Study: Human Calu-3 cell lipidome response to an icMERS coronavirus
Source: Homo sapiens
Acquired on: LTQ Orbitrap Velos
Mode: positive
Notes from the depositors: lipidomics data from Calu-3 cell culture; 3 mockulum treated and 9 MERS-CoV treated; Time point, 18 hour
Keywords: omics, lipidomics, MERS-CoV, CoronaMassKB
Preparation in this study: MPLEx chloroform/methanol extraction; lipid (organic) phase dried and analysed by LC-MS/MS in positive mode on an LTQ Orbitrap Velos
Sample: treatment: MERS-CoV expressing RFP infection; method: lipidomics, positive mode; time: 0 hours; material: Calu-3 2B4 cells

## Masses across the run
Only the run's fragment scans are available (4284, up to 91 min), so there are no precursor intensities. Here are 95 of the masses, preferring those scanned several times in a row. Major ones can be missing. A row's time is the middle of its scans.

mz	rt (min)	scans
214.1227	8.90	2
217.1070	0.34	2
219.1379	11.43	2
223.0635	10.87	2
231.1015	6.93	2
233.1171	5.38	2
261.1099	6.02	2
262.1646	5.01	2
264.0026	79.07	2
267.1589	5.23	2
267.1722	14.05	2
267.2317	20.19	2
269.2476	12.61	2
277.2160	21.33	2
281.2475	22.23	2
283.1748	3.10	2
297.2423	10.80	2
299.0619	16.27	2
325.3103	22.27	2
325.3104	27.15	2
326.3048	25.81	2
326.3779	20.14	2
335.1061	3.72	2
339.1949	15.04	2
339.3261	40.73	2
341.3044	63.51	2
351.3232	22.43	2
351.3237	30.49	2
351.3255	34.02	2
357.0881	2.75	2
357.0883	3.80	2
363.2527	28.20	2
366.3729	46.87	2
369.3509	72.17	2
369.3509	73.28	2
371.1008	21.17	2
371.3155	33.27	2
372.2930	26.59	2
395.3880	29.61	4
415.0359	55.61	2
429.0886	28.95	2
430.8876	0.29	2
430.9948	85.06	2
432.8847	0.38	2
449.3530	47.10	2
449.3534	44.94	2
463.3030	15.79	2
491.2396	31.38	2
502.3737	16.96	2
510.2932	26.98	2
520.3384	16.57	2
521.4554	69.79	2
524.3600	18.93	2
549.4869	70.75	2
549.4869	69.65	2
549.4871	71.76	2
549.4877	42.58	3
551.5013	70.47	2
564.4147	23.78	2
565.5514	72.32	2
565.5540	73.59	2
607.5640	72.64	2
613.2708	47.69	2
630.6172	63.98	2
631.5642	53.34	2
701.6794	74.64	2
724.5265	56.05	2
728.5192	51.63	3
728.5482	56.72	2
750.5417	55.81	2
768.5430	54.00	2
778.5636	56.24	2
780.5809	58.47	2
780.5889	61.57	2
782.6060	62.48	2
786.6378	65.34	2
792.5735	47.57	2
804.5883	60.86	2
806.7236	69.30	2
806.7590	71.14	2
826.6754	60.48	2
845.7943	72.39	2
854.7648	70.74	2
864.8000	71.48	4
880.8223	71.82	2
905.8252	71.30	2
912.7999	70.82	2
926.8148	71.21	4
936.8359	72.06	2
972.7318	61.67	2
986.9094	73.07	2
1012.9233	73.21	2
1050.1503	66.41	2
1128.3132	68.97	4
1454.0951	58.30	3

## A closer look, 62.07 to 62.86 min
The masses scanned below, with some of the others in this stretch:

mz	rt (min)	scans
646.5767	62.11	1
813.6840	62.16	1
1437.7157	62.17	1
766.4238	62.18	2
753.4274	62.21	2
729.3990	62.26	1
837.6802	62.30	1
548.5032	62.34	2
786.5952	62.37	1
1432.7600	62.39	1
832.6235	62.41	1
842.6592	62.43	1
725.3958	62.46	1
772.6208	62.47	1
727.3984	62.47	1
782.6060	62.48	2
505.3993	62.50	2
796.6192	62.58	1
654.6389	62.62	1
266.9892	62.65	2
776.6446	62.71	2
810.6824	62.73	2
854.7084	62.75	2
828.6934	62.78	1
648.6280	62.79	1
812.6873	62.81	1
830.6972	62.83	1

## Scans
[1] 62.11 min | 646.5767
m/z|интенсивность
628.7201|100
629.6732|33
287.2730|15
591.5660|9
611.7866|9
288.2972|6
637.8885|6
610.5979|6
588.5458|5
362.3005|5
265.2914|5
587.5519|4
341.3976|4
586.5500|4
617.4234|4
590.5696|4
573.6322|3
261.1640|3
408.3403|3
Ion formula probably C41H76NO4+. This scan alone may not settle the call.

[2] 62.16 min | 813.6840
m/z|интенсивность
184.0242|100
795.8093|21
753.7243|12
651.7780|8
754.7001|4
Ion formula probably C47H94N2O6P+. This scan alone may not settle the call.

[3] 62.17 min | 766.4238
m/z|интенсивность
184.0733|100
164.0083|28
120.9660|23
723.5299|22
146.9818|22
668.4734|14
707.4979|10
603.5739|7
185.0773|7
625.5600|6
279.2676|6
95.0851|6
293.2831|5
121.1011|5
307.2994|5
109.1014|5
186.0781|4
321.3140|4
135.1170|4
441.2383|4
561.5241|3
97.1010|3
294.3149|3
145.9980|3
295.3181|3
Low-mass fragments fit 121.1011 C9H13+, 95.0851 C7H11+.

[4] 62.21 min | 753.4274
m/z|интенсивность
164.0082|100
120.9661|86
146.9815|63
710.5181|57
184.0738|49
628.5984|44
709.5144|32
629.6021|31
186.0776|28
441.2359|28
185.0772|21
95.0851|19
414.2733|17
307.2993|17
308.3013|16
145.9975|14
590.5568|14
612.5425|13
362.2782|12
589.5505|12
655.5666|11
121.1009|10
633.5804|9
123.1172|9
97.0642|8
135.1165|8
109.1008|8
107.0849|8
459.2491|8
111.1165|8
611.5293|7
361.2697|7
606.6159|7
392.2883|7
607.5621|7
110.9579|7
Low-mass fragments fit 135.1165 C10H15+, 123.1172 C9H15+, 121.1009 C9H13+, 111.1165 C8H15+, 109.1008 C8H13+, 107.0849 C8H11+, 95.0851 C7H11+.

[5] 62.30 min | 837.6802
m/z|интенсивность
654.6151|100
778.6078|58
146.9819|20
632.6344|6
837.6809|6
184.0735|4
Likely the lipid SM 42:1;O2 (C47H95N2O6P, [M+Na]+).
Peaks: 146.9819 C2H5NaO4P+ | 632.6344 C42H82NO2+ | 654.6151 C42H81NNaO2+ | 778.6078 C44H86NNaO6P+ (loss of C3H9N) | 837.6809 precursor

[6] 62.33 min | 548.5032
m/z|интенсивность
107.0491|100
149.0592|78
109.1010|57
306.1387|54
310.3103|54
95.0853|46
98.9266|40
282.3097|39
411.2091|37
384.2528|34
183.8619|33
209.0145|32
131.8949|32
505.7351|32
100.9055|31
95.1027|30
Ion formula probably C35H66NO3+.

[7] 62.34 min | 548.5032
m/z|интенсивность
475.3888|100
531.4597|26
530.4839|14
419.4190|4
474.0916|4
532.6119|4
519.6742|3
The ion is C35H66NO3+. This scan alone may not settle the call. Some main peaks are unassigned, so the spectrum may be mixed.

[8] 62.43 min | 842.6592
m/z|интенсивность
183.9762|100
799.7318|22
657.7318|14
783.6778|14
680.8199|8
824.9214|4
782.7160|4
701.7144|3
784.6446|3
Ion formula probably C48H93NO8P+. This scan alone may not settle the call.

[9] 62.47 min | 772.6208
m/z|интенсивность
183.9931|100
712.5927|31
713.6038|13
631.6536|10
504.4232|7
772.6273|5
Ion formula probably C44H87NO7P+.

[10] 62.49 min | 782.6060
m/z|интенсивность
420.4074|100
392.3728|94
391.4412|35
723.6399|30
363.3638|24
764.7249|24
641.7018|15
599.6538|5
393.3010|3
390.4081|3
The ion is C45H85NO7P+. This scan alone may not settle the call. Some main peaks are unassigned, so the spectrum may be mixed.

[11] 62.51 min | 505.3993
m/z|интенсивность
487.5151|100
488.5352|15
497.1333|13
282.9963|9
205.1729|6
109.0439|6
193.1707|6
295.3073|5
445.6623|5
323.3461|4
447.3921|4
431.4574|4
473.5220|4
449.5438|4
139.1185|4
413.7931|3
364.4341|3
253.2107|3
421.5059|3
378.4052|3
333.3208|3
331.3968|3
Ion formula probably C30H53N2O4+. This scan alone may not settle the call.

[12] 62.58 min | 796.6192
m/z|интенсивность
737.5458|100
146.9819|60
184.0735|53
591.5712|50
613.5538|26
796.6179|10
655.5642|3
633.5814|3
Ion formula probably C44H88NNaO7P+. Class: Glycerophospholipids.
Peaks: 146.9819 C2H5NaO4P+ | 737.5458 C41H79NaO7P+ (loss of C3H9N) | 796.6179 precursor

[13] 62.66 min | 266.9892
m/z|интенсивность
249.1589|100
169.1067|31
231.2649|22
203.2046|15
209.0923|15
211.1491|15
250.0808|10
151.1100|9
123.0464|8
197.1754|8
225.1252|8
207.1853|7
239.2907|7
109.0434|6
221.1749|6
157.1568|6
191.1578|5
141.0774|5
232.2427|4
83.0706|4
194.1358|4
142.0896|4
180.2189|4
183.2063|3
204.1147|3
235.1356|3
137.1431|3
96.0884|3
Likely inorganic or metal-containing ion. This scan alone may not settle the call.

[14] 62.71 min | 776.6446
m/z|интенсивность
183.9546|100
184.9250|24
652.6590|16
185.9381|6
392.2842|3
Ion formula probably C44H89NO7P+. What was isolated is the M+2 isotope of that ion.

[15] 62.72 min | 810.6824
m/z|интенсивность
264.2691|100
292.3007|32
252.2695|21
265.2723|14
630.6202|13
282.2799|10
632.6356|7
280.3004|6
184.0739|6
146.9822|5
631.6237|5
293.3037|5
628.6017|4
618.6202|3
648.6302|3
Level 3: HexCer 42:2;O2 | C48H91NO8 | [M+H]+. Only the total of carbons and double bonds is known.
Peaks: 252.2695 C17H34N+ | 264.2691 C18H34N+ | 280.3004 C19H38N+ | 282.2799 C18H36NO+ | 292.3007 C20H38N+ | 628.6017 C42H78NO2+ | 630.6202 C42H80NO2+ | 632.6356 C42H82NO2+

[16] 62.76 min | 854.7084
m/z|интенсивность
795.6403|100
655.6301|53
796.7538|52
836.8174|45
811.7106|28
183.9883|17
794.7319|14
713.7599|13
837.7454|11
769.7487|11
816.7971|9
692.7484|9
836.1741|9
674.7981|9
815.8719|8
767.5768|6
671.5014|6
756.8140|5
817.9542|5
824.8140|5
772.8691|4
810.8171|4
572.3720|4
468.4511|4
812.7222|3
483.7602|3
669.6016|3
Ion formula probably C47H98N3NaO6P+. Another ion of the same compound would help confirm this.

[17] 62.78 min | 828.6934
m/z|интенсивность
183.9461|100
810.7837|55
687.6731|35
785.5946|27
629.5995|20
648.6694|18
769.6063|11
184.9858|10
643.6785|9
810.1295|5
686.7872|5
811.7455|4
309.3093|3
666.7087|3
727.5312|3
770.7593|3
Ion formula probably C48H94NO9+. This scan alone may not settle the call. Some main peaks are unassigned, so the spectrum may be mixed.

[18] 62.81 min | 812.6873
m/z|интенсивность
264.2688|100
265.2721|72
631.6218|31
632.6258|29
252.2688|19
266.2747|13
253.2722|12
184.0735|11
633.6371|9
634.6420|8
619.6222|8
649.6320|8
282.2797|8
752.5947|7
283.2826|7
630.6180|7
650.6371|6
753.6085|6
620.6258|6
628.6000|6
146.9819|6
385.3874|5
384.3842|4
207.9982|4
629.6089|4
Likely the lipid HexCer 42:2;O2 (C48H91NO8, [M+H]+). What was isolated is the M+2 isotope of that ion.

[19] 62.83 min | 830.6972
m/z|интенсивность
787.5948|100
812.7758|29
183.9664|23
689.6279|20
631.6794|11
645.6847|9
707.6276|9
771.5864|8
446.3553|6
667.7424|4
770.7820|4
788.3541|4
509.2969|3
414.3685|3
Ion formula probably C48H97NO7P+. This scan alone may not settle the call. Some main peaks are unassigned, so the spectrum may be mixed.

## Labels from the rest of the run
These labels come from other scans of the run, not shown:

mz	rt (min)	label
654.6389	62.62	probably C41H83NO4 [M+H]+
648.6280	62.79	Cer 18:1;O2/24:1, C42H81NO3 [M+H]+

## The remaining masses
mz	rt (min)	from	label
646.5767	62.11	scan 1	tentatively C41H76NO4+
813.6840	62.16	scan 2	tentatively C47H94N2O6P+
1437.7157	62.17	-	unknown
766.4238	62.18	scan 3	unknown
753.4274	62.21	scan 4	unknown
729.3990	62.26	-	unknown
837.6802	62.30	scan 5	likely SM 42:1;O2, C47H95N2O6P [M+Na]+
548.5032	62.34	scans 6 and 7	tentatively C35H66NO3+
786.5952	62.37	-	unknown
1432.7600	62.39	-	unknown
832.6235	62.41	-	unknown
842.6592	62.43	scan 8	tentatively C48H93NO8P+
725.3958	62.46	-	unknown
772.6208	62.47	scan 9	tentatively C44H87NO7P+
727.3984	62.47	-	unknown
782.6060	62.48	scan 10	probably C45H85NO7P+ (the spectrum may be mixed)
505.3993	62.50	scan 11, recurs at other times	tentatively C30H53N2O4+ (perhaps background, or a peak's tail)
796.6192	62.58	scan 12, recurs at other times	tentatively C44H88NNaO7P+ (perhaps background, or a peak's tail)
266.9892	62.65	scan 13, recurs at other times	probably an inorganic or metal-containing ion (perhaps background, or a peak's tail)
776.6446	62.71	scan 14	perhaps an isotope peak of C44H89NO7P+
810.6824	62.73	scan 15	HexCer 42:2;O2, C48H91NO8 [M+H]+
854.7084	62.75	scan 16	tentatively C47H98N3NaO6P+
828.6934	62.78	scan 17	tentatively C48H94NO9+ (the spectrum may be mixed)
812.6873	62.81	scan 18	perhaps an isotope peak of C48H92NO8+
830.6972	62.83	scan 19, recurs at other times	tentatively C48H97NO7P+ (the spectrum may be mixed) (perhaps background, or a peak's tail)